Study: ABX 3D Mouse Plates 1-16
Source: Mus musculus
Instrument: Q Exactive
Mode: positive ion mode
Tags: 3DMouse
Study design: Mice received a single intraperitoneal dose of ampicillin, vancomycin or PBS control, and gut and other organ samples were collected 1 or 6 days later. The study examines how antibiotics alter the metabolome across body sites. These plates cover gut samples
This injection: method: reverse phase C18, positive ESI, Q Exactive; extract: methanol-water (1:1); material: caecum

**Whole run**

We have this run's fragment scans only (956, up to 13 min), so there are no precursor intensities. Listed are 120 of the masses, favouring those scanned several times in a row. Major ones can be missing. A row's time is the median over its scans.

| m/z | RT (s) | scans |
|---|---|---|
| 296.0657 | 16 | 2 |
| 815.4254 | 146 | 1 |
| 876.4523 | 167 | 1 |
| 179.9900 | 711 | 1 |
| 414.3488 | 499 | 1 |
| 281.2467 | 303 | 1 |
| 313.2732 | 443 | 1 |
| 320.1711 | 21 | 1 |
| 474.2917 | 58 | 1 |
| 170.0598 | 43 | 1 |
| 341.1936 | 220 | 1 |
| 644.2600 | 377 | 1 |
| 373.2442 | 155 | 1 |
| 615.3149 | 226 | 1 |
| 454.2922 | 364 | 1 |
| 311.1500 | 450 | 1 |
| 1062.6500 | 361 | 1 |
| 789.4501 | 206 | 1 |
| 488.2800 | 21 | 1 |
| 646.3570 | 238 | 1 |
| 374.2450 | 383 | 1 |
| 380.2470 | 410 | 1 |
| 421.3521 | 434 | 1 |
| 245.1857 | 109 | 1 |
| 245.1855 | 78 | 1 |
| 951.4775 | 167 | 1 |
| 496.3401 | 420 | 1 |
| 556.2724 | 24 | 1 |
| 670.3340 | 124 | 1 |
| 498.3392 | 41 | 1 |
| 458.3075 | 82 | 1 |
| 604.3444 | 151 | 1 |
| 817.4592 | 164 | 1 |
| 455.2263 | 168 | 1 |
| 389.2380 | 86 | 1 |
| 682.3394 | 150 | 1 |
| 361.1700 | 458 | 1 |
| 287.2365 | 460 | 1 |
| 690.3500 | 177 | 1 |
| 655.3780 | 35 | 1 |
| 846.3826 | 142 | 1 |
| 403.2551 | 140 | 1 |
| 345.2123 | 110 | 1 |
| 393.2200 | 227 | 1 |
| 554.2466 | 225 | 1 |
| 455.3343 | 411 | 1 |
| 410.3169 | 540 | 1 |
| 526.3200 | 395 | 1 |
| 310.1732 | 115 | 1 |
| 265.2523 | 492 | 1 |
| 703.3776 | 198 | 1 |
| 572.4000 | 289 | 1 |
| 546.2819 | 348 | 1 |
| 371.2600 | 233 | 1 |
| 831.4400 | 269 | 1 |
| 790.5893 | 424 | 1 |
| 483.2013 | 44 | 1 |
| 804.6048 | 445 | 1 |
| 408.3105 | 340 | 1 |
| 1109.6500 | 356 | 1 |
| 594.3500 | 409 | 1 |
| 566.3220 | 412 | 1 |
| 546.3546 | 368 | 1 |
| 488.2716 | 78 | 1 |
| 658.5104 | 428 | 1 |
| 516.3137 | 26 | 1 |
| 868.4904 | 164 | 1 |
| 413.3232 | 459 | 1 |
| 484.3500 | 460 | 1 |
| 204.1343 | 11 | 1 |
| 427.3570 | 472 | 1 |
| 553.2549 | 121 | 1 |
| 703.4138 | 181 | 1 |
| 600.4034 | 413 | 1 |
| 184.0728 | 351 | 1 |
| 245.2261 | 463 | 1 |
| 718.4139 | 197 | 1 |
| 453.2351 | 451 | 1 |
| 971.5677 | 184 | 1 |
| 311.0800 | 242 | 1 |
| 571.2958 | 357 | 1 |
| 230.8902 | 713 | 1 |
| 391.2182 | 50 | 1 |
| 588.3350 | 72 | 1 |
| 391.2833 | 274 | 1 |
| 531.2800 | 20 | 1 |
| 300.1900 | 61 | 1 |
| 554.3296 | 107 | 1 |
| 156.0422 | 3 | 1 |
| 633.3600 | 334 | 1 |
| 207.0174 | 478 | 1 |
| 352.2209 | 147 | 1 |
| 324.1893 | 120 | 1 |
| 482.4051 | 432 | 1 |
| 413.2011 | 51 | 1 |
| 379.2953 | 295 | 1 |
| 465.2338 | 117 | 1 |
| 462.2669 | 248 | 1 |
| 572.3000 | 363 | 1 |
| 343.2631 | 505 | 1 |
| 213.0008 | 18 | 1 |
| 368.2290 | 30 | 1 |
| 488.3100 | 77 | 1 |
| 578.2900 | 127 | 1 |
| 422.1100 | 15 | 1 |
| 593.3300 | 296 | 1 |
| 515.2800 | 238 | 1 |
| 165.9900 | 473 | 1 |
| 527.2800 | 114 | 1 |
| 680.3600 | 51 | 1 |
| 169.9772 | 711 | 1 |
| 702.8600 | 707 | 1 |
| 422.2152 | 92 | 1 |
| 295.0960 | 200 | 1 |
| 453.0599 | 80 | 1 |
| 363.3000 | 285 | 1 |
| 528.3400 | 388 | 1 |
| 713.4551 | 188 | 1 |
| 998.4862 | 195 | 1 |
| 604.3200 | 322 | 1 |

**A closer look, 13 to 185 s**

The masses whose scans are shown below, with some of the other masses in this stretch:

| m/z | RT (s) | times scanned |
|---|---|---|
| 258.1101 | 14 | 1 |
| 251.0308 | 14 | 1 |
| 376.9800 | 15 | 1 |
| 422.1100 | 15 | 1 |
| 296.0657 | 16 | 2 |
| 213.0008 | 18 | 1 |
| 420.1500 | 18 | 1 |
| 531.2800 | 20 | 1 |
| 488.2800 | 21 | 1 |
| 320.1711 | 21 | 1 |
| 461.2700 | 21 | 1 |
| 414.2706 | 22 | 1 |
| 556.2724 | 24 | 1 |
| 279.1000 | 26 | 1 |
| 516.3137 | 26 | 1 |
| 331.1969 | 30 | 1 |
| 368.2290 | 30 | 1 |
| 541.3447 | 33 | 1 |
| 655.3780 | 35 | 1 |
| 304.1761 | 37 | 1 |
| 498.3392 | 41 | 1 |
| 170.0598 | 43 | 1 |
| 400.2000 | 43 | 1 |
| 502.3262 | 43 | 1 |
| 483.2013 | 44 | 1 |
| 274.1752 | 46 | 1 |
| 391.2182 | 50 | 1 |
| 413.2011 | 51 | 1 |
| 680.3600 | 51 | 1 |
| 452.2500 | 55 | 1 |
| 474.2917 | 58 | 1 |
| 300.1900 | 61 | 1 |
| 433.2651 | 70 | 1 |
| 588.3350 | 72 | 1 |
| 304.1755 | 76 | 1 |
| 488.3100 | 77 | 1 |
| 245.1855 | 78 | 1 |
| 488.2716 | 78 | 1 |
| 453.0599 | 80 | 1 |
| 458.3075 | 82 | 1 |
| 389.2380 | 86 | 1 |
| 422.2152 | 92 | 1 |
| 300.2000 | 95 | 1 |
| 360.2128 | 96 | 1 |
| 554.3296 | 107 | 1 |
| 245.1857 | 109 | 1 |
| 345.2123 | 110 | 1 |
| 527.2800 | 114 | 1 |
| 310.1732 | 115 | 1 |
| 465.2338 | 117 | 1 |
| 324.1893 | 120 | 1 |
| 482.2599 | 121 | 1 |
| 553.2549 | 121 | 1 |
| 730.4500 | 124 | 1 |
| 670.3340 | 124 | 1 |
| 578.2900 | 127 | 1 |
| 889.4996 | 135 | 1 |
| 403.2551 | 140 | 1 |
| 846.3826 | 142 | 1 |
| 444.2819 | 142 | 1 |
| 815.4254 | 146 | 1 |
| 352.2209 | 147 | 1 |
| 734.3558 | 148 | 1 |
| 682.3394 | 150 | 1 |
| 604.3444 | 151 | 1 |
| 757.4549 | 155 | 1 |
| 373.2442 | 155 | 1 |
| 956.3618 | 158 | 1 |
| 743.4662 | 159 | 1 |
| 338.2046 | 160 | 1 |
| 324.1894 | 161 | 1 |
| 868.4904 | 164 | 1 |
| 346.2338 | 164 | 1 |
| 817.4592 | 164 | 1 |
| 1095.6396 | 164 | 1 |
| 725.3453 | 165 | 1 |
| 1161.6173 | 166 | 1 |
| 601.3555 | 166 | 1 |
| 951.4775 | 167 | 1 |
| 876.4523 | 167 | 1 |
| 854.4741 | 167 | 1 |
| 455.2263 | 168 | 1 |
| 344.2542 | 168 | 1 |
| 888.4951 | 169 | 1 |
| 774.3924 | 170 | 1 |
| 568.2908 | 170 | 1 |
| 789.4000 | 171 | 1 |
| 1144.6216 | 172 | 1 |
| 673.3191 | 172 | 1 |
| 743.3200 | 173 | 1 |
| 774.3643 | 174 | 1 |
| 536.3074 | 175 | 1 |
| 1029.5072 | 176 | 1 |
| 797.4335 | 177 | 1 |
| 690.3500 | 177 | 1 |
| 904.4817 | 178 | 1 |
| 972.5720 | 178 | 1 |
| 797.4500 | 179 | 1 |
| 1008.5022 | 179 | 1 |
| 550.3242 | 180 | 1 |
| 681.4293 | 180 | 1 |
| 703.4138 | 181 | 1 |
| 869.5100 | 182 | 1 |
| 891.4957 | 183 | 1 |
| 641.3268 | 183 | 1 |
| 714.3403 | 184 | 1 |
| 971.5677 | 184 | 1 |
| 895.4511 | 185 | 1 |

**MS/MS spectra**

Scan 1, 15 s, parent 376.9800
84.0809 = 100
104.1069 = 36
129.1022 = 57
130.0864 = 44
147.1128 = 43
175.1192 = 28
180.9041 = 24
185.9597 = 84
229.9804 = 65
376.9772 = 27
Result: Low-mass fragments fit 147.1128 C6H15N2O2+, 130.0864 C6H12NO2+, 104.1069 C5H14NO+, 84.0809 C5H10N+. Possible markers: 104.1069 (choline), 84.0809 (lysine or pipecolate immonium).

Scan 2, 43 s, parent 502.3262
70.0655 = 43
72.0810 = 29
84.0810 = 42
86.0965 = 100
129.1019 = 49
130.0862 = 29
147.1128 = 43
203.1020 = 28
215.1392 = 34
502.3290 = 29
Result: Ranked ion formulas (unconfirmed): C28H44N3O5+, score 0.50. Top candidate: [M+H]+ of C28H43N3O5. Under C28H44N3O5+: assigned product ions: 215.1392 C10H19N2O3+, 203.1020 C8H15N2O4+, 147.1128 C6H15N2O2+, 130.0862 C6H12NO2+, 86.0965 C5H12N+, 84.0810 C5H10N+, 72.0810 C4H10N+, 70.0655 C4H8N+.

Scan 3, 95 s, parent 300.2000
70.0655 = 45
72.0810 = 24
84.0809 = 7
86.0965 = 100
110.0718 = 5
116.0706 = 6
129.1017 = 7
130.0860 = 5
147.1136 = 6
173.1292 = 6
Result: Low-mass fragments fit 116.0706 C5H10NO2+, 86.0965 C5H12N+, 84.0809 C5H10N+, 72.0810 C4H10N+, 70.0655 C4H8N+. Possible markers: 86.0965 (leucine or isoleucine immonium), 70.0655 (proline immonium).

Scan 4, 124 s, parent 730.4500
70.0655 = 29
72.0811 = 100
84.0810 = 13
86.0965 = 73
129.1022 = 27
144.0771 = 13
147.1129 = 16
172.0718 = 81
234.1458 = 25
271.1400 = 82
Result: Low-mass fragments fit 172.0718 C6H10N3O3+, 147.1129 C6H15N2O2+, 86.0965 C5H12N+, 84.0810 C5H10N+, 72.0811 C4H10N+, 70.0655 C4H8N+. Possible markers: 86.0965 (leucine or isoleucine immonium), 70.0655 (proline immonium).

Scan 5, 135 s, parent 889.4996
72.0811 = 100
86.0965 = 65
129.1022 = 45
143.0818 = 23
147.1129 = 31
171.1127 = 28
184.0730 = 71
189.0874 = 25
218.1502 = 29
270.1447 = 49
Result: Low-mass fragments fit 171.1127 C8H15N2O2+, 147.1129 C6H15N2O2+, 143.0818 C6H11N2O2+, 86.0965 C5H12N+, 72.0811 C4H10N+.

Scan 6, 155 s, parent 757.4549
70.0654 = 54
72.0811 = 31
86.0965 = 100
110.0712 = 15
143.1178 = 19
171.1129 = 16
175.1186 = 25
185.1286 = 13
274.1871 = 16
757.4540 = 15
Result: Ion formula probably C33H61N10O10+. This ion alone may not settle the call. Confidence 0.65.
Peak formulas, by exact mass:
- 70.0654 C4H8N+
- 72.0811 C4H10N+
- 86.0965 C5H12N+
- 110.0712 C5H8N3+
- 143.1178 C7H15N2O+
- 171.1129 C8H15N2O2+
- 175.1186 C6H15N4O2+
- 185.1286 C9H17N2O2+
- 274.1871 C11H24N5O3+
- 757.4540 C33H61N10O10+ (precursor)

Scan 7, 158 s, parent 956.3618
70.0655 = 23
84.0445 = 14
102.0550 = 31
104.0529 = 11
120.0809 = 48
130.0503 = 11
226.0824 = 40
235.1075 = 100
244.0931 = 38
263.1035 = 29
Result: Low-mass fragments fit 130.0503 C5H8NO3+, 120.0809 C8H10N+, 102.0550 C4H8NO2+, 84.0445 C4H6NO+, 70.0655 C4H8N+. Possible markers: 120.0809 (phenylalanine immonium), 70.0655 (proline immonium).

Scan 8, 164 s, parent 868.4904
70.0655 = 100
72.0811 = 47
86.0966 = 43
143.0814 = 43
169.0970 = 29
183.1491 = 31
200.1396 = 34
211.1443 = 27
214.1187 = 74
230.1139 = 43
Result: Low-mass fragments fit 169.0970 C8H13N2O2+, 143.0814 C6H11N2O2+, 86.0966 C5H12N+, 72.0811 C4H10N+, 70.0655 C4H8N+. Possible markers: 86.0966 (leucine or isoleucine immonium), 70.0655 (proline immonium).

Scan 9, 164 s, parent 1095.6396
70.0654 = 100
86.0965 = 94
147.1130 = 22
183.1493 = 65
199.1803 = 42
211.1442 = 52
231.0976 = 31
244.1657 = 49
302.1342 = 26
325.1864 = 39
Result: Ion formula probably C50H87N12O15+. Confidence 0.89.
Peak formulas, by exact mass:
- 70.0654 C4H8N+
- 86.0965 C5H12N+
- 147.1130 C6H15N2O2+
- 183.1493 C10H19N2O+
- 199.1803 C11H23N2O+
- 211.1442 C11H19N2O2+
- 231.0976 C9H15N2O5+
- 244.1657 C11H22N3O3+
- 302.1342 C12H20N3O6+

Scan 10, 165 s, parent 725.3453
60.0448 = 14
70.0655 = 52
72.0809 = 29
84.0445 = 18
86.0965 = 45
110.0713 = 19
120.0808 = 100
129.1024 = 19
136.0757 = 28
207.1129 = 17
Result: Ion formula probably C31H49N8O12+. This ion alone may not settle the call. Confidence 0.73.
Peak formulas, by exact mass:
- 60.0448 C2H6NO+
- 70.0655 C4H8N+
- 72.0809 C4H10N+
- 84.0445 C4H6NO+
- 86.0965 C5H12N+
- 110.0713 C5H8N3+
- 120.0808 C8H10N+
- 136.0757 C8H10NO+
- 207.1129 C11H15N2O2+

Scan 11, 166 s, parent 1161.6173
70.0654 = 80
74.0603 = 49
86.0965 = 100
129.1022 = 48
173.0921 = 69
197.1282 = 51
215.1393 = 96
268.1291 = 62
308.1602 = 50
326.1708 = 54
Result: Ion formula probably C50H89N12O17S+. Confidence 0.53.
Peak formulas, by exact mass:
- 70.0654 C4H8N+
- 74.0603 C3H8NO+
- 86.0965 C5H12N+
- 173.0921 C7H13N2O3+
- 215.1393 C10H19N2O3+

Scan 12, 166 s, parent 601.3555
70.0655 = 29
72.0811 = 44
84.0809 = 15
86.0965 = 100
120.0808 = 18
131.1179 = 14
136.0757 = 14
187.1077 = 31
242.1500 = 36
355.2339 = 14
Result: Low-mass fragments fit 136.0757 C8H10NO+, 131.1179 C6H15N2O+, 120.0808 C8H10N+, 86.0965 C5H12N+, 84.0809 C5H10N+, 72.0811 C4H10N+, 70.0655 C4H8N+. Possible markers: 120.0808 (phenylalanine immonium), 86.0965 (leucine or isoleucine immonium), 84.0809 (lysine or pipecolate immonium). Ranked ion formulas (unconfirmed): C27H49N6O9+, score 0.46.

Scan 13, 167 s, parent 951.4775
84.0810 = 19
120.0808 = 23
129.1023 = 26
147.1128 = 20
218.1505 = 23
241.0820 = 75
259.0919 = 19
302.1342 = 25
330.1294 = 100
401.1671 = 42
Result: Low-mass fragments fit 147.1128 C6H15N2O2+, 120.0808 C8H10N+, 84.0810 C5H10N+. Possible markers: 120.0808 (phenylalanine immonium), 84.0810 (lysine or pipecolate immonium).

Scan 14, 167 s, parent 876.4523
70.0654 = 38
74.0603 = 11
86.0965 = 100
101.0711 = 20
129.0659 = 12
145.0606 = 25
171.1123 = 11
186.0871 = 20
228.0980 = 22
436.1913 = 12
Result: Ion C37H63N11NaO12+, likely [M+Na]+ of C37H63N11O12; structure open. This ion alone may not settle the call. Confidence 0.83.
Peak formulas, by exact mass:
- 70.0654 C4H8N+
- 74.0603 C3H8NO+
- 86.0965 C5H12N+
- 101.0711 C4H9N2O+
- 129.0659 C5H9N2O2+
- 145.0606 C5H9N2O3+
- 171.1123 C8H15N2O2+
- 186.0871 C7H12N3O3+
- 228.0980 C9H14N3O4+

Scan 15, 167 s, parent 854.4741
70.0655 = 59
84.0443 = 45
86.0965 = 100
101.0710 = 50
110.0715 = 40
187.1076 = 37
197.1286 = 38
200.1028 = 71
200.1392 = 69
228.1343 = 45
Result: Ion C37H64N11O12+, likely [M+H]+ of C37H63N11O12; structure open. Confidence 0.88.
Peak formulas, by exact mass:
- 70.0655 C4H8N+
- 84.0443 C4H6NO+
- 86.0965 C5H12N+
- 101.0710 C4H9N2O+
- 110.0715 C5H8N3+
- 187.1076 C8H15N2O3+
- 197.1286 C10H17N2O2+
- 200.1028 C8H14N3O3+
- 200.1392 C9H18N3O2+
- 228.1343 C10H18N3O3+

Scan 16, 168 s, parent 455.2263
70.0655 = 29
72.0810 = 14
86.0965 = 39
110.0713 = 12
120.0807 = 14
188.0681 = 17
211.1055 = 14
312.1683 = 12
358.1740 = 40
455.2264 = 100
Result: Ion C22H32N4NaO5+, likely [M+Na]+ of C22H32N4O5; structure open. Confidence 0.88.
Peak formulas, by exact mass:
- 70.0655 C4H8N+
- 72.0810 C4H10N+
- 86.0965 C5H12N+
- 110.0713 C5H8N3+
- 120.0807 C8H10N+
- 188.0681 C9H11NNaO2+
- 211.1055 C8H16N2NaO3+
- 312.1683 C16H23N3NaO2+
- 358.1740 C17H25N3NaO4+
- 455.2264 C22H32N4NaO5+ (precursor)

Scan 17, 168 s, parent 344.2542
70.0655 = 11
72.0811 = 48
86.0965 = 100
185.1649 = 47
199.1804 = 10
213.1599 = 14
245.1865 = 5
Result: Ion C17H34N3O4+, likely [M+H]+ of C17H33N3O4; structure open. Confidence 0.99.
Structure candidates for C17H33N3O4 [M+H]+, most likely first:
- Val-Ile-Ile, CCC(C)C(NC(=O)C(NC(=O)C(N)C(C)C)C(C)CC)C(=O)O: 6%
- Val-Ile-Leu, CCC(C)C(NC(=O)C(N)C(C)C)C(=O)NC(CC(C)C)C(=O)O: 4%
- Val-Leu-Ile, CCC(C)C(NC(=O)C(CC(C)C)NC(=O)C(N)C(C)C)C(=O)O: 3%
- none of these: 87%
Peak formulas, by exact mass:
- 70.0655 C4H8N+
- 72.0811 C4H10N+
- 86.0965 C5H12N+
- 185.1649 C10H21N2O+
- 199.1804 C11H23N2O+
- 213.1599 C11H21N2O2+
- 245.1865 C12H25N2O3+

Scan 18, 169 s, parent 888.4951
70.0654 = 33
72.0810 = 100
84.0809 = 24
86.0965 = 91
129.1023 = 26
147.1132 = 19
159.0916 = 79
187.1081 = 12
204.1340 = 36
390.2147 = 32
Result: Ion formula probably C41H66N11O11+. Confidence 0.65.
Peak formulas, by exact mass:
- 70.0654 C4H8N+
- 72.0810 C4H10N+
- 84.0809 C5H10N+
- 86.0965 C5H12N+
- 147.1132 C6H15N2O2+
- 159.0916 C10H11N2+
- 187.1081 C8H15N2O3+
- 204.1340 C8H18N3O3+

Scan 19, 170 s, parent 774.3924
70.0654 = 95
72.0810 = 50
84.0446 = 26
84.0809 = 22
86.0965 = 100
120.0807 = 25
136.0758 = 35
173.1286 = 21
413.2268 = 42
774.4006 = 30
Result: Low-mass fragments fit 173.1286 C8H17N2O2+, 136.0758 C8H10NO+, 120.0807 C8H10N+, 86.0965 C5H12N+, 84.0809 C5H10N+, 84.0446 C4H6NO+, 72.0810 C4H10N+, 70.0654 C4H8N+. Possible markers: 136.0758 (tyrosine immonium), 120.0807 (phenylalanine immonium), 86.0965 (leucine or isoleucine immonium).

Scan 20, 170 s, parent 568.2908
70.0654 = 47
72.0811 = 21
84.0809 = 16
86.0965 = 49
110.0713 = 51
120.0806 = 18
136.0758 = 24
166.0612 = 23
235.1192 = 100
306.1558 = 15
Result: Ion formula probably C25H42N7O6S+. Confidence 0.67.
Structure candidates for C25H41N7O6S [M+H]+, most likely first:
- CCC(C)C(NC(=O)C(C)NC(=O)C(Cc1cnc[nH]1)NC(=O)C1CCCN1)C(=O)NC(CCSC)C(=O)O (in silico): 9%
- CSCCC(NC(=O)C(CC(C)C)NC(=O)C(C)NC(=O)C(Cc1cnc[nH]1)NC(=O)C1CCCN1)C(=O)O (in silico): 3%
- none of these: 88%
Peak formulas, by exact mass:
- 70.0654 C4H8N+
- 72.0811 C4H10N+
- 84.0809 C5H10N+
- 86.0965 C5H12N+
- 110.0713 C5H8N3+
- 120.0806 C8H10N+
- 136.0758 C8H10NO+
- 166.0612 C7H8N3O2+
- 235.1192 C11H15N4O2+
- 306.1558 C14H20N5O3+

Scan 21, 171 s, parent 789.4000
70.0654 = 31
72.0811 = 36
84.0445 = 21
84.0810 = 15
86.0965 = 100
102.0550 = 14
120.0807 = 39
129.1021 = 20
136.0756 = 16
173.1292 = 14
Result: Low-mass fragments fit 136.0756 C8H10NO+, 120.0807 C8H10N+, 102.0550 C4H8NO2+, 86.0965 C5H12N+, 84.0810 C5H10N+, 84.0445 C4H6NO+, 72.0811 C4H10N+, 70.0654 C4H8N+. Possible markers: 136.0756 (tyrosine immonium), 120.0807 (phenylalanine immonium), 86.0965 (leucine or isoleucine immonium).

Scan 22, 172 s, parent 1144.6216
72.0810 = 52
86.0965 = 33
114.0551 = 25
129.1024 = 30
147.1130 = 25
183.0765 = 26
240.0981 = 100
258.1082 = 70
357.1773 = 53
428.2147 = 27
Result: Low-mass fragments fit 147.1130 C6H15N2O2+, 114.0551 C5H8NO2+, 86.0965 C5H12N+, 72.0810 C4H10N+. Possible markers: 86.0965 (leucine or isoleucine immonium).

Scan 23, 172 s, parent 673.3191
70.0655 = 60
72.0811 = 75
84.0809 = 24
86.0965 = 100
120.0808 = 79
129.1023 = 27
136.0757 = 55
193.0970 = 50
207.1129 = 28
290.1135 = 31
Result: Ion formula probably C32H45N6O10+. This ion alone may not settle the call. Confidence 0.75.
Peak formulas, by exact mass:
- 70.0655 C4H8N+
- 72.0811 C4H10N+
- 84.0809 C5H10N+
- 86.0965 C5H12N+
- 120.0808 C8H10N+
- 136.0757 C8H10NO+
- 193.0970 C10H13N2O2+
- 207.1129 C11H15N2O2+
- 290.1135 C14H16N3O4+

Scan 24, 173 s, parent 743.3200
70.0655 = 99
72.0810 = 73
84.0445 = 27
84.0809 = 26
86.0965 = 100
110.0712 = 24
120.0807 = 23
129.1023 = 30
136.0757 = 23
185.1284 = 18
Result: Low-mass fragments fit 136.0757 C8H10NO+, 120.0807 C8H10N+, 110.0712 C5H8N3+, 86.0965 C5H12N+, 84.0809 C5H10N+, 84.0445 C4H6NO+, 72.0810 C4H10N+, 70.0655 C4H8N+. Possible markers: 136.0757 (tyrosine immonium), 120.0807 (phenylalanine immonium), 110.0712 (histidine immonium). Ranked ion formulas (unconfirmed): C29H51N4O18+, score 0.10.

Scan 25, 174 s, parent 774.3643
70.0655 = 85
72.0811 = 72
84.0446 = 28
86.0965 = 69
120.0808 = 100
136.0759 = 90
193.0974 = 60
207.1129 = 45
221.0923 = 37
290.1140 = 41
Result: Ion formula probably C36H52N7O12+. Confidence 0.55.
Peak formulas, by exact mass:
- 70.0655 C4H8N+
- 72.0811 C4H10N+
- 84.0446 C4H6NO+
- 86.0965 C5H12N+
- 120.0808 C8H10N+
- 136.0759 C8H10NO+
- 193.0974 C10H13N2O2+
- 207.1129 C11H15N2O2+
- 221.0923 C11H13N2O3+

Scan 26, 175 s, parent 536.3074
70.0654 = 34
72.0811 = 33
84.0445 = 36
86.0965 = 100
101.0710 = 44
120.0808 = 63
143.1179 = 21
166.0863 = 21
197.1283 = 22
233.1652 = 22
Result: Ion C26H42N5O7+, likely [M+H]+ of C26H41N5O7; structure open. Confidence 0.84.
Peak formulas, by exact mass:
- 70.0654 C4H8N+
- 72.0811 C4H10N+
- 84.0445 C4H6NO+
- 86.0965 C5H12N+
- 101.0710 C4H9N2O+
- 120.0808 C8H10N+
- 143.1179 C7H15N2O+
- 166.0863 C9H12NO2+
- 197.1283 C10H17N2O2+
- 233.1652 C14H21N2O+

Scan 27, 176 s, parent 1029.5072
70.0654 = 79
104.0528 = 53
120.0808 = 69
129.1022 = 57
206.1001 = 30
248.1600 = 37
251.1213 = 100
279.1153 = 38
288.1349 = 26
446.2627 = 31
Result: Ion formula probably C48H73N10O13S+. Confidence 0.72.
Structure candidates for C48H72N10O13S [M+H]+, most likely first:
- CSCCC(N)C(=O)NC(Cc1ccccc1)C(=O)NC(C)C(=O)NC(CO)C(=O)NC(Cc1ccccc1)C(=O)N1CCCC1C(=O)NC(C(=O)NC(C(=O)NC(CCCCN)C(=O)O)C(C)O)C(C)O (in silico): 12%
- none of these: 88%
Peak formulas, by exact mass:
- 70.0654 C4H8N+
- 104.0528 C4H10NS+
- 120.0808 C8H10N+
- 248.1600 C10H22N3O4+

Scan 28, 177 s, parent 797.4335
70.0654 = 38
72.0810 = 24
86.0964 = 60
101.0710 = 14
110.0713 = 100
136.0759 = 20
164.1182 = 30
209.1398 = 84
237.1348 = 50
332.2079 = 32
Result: Low-mass fragments fit 164.1182 C9H14N3+, 136.0759 C8H10NO+, 110.0713 C5H8N3+, 101.0710 C4H9N2O+, 86.0964 C5H12N+, 72.0810 C4H10N+, 70.0654 C4H8N+. Possible markers: 136.0759 (tyrosine immonium), 110.0713 (histidine immonium), 86.0964 (leucine or isoleucine immonium).

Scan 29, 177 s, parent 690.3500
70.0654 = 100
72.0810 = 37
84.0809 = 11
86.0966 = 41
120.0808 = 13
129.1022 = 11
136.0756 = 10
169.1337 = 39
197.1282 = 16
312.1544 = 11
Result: Low-mass fragments fit 169.1337 C9H17N2O+, 136.0756 C8H10NO+, 120.0808 C8H10N+, 86.0966 C5H12N+, 84.0809 C5H10N+, 72.0810 C4H10N+, 70.0654 C4H8N+. Possible markers: 86.0966 (leucine or isoleucine immonium), 70.0654 (proline immonium).

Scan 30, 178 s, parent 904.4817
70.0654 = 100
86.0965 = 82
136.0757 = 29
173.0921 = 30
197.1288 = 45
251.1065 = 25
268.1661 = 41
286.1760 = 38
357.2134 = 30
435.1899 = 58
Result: Ion C39H70N9O13S+, likely [M+H]+ of C39H69N9O13S; structure open. Confidence 0.81.
Peak formulas, by exact mass:
- 70.0654 C4H8N+
- 86.0965 C5H12N+
- 136.0757 C8H10NO+
- 173.0921 C7H13N2O3+

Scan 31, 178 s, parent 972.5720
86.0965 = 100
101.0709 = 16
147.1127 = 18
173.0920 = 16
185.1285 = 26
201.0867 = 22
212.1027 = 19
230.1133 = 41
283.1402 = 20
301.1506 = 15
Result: Low-mass fragments fit 173.0920 C7H13N2O3+, 147.1127 C6H15N2O2+, 101.0709 C4H9N2O+, 86.0965 C5H12N+. Possible markers: 86.0965 (leucine or isoleucine immonium).

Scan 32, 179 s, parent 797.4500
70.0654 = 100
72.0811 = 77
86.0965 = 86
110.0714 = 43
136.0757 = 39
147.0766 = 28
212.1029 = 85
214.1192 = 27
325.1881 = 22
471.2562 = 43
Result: Ion C35H61N10O11+, likely [M+H]+ of C35H60N10O11; structure open. Confidence 0.75. Likely class: Polypeptides.
Peak formulas, by exact mass:
- 70.0654 C4H8N+
- 72.0811 C4H10N+
- 86.0965 C5H12N+
- 110.0714 C5H8N3+
- 136.0757 C8H10NO+
- 147.0766 C5H11N2O3+
- 212.1029 C9H14N3O3+
- 214.1192 C9H16N3O3+

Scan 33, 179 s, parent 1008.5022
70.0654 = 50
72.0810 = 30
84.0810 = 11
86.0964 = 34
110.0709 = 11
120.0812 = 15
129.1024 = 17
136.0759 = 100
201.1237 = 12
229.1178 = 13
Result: Ion C44H70N11O16+, likely [2M+NH4]+ of C22H33N5O8; structure open. This ion alone may not settle the call. Confidence 0.79.
Peak formulas, by exact mass:
- 70.0654 C4H8N+
- 72.0810 C4H10N+
- 84.0810 C5H10N+
- 86.0964 C5H12N+
- 110.0709 C5H8N3+
- 120.0812 C8H10N+
- 136.0759 C8H10NO+
- 201.1237 C9H17N2O3+
- 229.1178 C10H17N2O4+

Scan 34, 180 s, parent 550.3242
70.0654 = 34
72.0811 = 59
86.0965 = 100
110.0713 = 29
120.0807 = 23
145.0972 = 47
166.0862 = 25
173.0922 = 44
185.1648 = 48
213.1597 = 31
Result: Ion C27H44N5O7+, likely [M+H]+ of C27H43N5O7; structure open. Confidence 0.74. Likely class: Carboxylic acids and derivatives.
Peak formulas, by exact mass:
- 70.0654 C4H8N+
- 72.0811 C4H10N+
- 86.0965 C5H12N+
- 110.0713 C5H8N3+
- 120.0807 C8H10N+
- 145.0972 C6H13N2O2+
- 166.0862 C9H12NO2+
- 173.0922 C7H13N2O3+
- 185.1648 C10H21N2O+
- 213.1597 C11H21N2O2+

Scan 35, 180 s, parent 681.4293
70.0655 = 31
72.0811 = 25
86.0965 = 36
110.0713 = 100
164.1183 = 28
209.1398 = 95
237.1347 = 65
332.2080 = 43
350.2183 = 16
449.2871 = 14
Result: Ion C32H57N8O8+, likely [M+H]+ of C32H56N8O8; structure open. Confidence 0.81.
Peak formulas, by exact mass:
- 70.0655 C4H8N+
- 72.0811 C4H10N+
- 86.0965 C5H12N+
- 110.0713 C5H8N3+
- 164.1183 C9H14N3+
- 209.1398 C10H17N4O+
- 237.1347 C11H17N4O2+

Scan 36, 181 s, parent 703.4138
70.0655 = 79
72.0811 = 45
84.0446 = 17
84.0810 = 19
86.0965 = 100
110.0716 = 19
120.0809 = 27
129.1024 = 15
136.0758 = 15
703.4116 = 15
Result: Elutes with scan 35, and together they fit one molecule, C32H56N8O8, as [M+H]+ there and [M+Na]+ here. So this ion is probably C32H56N8NaO8+.
Peak formulas, by exact mass:
- 70.0655 C4H8N+
- 72.0811 C4H10N+
- 84.0446 C4H6NO+
- 84.0810 C5H10N+
- 86.0965 C5H12N+
- 110.0716 C5H8N3+
- 120.0809 C8H10N+
- 136.0758 C8H10NO+
- 703.4116 C32H56N8NaO8+ (precursor)

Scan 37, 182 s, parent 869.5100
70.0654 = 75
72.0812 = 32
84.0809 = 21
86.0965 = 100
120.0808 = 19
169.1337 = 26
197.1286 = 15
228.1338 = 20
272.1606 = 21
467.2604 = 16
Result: Low-mass fragments fit 169.1337 C9H17N2O+, 120.0808 C8H10N+, 86.0965 C5H12N+, 84.0809 C5H10N+, 72.0812 C4H10N+, 70.0654 C4H8N+. Possible markers: 120.0808 (phenylalanine immonium), 86.0965 (leucine or isoleucine immonium), 84.0809 (lysine or pipecolate immonium).

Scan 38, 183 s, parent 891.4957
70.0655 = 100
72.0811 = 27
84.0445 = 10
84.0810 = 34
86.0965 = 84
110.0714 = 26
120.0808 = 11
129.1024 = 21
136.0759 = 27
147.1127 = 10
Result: Low-mass fragments fit 147.1127 C6H15N2O2+, 136.0759 C8H10NO+, 120.0808 C8H10N+, 110.0714 C5H8N3+, 86.0965 C5H12N+, 84.0810 C5H10N+, 84.0445 C4H6NO+, 72.0811 C4H10N+, 70.0655 C4H8N+. Possible markers: 136.0759 (tyrosine immonium), 110.0714 (histidine immonium), 86.0965 (leucine or isoleucine immonium).

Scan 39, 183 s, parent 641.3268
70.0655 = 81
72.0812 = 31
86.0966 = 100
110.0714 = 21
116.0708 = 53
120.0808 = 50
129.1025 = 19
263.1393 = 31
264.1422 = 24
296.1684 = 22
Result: Low-mass fragments fit 120.0808 C8H10N+, 116.0708 C5H10NO2+, 110.0714 C5H8N3+, 86.0966 C5H12N+, 72.0812 C4H10N+, 70.0655 C4H8N+. Possible markers: 120.0808 (phenylalanine immonium), 110.0714 (histidine immonium), 86.0966 (leucine or isoleucine immonium).

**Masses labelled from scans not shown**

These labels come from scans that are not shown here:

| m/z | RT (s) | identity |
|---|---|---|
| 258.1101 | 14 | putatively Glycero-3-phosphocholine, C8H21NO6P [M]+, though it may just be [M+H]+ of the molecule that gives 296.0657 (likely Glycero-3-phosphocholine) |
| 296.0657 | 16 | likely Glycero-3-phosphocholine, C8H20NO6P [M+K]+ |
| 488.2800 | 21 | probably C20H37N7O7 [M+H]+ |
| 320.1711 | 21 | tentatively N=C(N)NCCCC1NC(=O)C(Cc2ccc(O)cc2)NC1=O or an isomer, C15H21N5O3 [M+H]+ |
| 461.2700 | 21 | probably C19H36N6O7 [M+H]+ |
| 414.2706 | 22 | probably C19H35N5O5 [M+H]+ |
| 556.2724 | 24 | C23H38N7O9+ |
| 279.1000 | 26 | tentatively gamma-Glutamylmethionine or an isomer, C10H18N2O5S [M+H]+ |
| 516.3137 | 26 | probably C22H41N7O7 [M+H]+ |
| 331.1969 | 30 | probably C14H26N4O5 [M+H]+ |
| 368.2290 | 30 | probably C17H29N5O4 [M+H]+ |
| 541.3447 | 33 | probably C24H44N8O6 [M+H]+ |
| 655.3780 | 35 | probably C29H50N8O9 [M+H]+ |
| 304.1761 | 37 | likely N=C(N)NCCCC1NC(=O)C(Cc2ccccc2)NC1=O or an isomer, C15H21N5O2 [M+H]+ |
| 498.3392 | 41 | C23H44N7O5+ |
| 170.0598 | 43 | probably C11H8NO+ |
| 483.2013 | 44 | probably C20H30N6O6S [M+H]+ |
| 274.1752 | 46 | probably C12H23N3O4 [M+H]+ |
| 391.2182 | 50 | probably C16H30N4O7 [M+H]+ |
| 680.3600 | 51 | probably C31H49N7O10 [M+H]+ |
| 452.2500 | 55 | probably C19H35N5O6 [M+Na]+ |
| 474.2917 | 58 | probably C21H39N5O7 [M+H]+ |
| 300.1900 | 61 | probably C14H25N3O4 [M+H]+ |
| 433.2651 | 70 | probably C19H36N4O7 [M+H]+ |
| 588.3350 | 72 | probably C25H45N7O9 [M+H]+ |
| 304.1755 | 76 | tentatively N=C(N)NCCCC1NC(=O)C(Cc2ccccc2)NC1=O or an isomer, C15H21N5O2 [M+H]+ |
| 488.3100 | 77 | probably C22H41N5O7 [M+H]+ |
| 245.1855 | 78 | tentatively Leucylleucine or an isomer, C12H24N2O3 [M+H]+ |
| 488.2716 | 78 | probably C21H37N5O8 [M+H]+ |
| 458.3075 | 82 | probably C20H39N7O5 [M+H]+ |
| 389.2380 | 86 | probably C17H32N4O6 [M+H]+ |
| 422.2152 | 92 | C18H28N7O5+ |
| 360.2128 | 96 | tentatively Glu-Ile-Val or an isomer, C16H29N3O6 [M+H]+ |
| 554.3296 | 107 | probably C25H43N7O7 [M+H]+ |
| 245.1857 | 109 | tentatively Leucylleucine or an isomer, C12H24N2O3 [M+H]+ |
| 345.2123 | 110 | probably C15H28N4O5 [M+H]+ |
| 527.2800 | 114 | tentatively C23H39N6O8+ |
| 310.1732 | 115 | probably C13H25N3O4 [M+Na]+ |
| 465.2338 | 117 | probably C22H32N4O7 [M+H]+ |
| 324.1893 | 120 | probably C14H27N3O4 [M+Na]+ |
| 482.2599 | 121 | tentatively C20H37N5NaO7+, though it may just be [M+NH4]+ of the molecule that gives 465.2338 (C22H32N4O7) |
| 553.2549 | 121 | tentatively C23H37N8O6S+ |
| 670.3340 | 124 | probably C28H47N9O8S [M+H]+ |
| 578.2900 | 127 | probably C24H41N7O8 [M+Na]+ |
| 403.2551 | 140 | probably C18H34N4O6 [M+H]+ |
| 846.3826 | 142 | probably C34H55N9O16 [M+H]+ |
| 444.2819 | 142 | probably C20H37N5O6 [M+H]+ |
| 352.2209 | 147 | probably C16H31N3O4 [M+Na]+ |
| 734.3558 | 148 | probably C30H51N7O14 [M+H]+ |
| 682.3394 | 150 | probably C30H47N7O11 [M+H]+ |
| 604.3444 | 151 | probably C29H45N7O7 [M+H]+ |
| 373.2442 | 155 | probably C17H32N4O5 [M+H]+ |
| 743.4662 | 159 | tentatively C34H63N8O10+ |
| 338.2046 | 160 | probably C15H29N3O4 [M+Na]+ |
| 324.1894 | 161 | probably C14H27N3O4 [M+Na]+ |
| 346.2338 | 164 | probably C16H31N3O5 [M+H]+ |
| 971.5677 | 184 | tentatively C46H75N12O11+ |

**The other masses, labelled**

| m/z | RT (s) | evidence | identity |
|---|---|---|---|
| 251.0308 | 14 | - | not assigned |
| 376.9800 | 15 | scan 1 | not assigned |
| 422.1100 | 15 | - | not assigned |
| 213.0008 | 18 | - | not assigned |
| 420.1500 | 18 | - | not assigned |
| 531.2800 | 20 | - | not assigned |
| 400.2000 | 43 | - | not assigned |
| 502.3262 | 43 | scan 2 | not assigned |
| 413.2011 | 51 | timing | probably [M+Na]+ of the molecule that gives 391.2182 (C16H30N4O7) |
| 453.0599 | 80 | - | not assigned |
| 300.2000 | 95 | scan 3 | not assigned |
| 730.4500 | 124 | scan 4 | not assigned |
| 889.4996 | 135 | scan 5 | not assigned |
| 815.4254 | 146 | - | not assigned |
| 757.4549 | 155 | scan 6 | tentatively C33H61N10O10+ |
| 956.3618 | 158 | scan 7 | not assigned |
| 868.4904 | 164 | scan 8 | not assigned |
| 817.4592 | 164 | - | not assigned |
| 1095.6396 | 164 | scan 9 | tentatively C50H87N12O15+ |
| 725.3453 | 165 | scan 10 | tentatively C31H49N8O12+ |
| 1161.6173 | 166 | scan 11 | tentatively C50H89N12O17S+ |
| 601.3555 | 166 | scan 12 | not assigned |
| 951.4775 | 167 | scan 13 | not assigned |
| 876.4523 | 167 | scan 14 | probably C37H63N11O12 [M+Na]+ |
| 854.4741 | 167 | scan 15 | probably C37H63N11O12 [M+H]+ |
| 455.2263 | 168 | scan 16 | probably C22H32N4O5 [M+Na]+ |
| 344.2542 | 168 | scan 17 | probably C17H33N3O4 [M+H]+ |
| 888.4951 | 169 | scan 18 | tentatively C41H66N11O11+ |
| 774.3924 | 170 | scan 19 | not assigned |
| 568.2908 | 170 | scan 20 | tentatively C25H42N7O6S+ |
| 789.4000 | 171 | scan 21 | not assigned |
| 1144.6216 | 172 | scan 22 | not assigned |
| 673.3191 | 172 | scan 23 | tentatively C32H45N6O10+ |
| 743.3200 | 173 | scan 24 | not assigned |
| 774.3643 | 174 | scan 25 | tentatively C36H52N7O12+ |
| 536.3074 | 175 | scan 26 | probably C26H41N5O7 [M+H]+ |
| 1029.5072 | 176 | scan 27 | tentatively C48H73N10O13S+ |
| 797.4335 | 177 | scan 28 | not assigned |
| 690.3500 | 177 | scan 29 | not assigned |
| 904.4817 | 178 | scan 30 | probably C39H69N9O13S [M+H]+ |
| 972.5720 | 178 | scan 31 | not assigned |
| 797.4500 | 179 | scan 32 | probably C35H60N10O11 [M+H]+ |
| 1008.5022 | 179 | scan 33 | probably C22H33N5O8 [2M+NH4]+ |
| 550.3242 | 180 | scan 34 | probably C27H43N5O7 [M+H]+ |
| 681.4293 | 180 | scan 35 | probably C32H56N8O8 [M+H]+ |
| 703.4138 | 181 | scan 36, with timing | probably [M+Na]+ of the molecule that gives 681.4293 (C32H56N8O8) |
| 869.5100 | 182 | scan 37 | not assigned |
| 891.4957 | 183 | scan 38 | not assigned |
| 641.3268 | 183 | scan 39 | not assigned |
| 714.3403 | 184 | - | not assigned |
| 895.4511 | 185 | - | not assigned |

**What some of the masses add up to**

- At 50 s, 2 masses probably come from one molecule, C16H30N4O7: 391.2182 [M+H]+ and 413.2011 [M+Na]+.
- At 180 s, 2 masses probably come from one molecule, C32H56N8O8: 681.4293 [M+H]+ and 703.4138 [M+Na]+.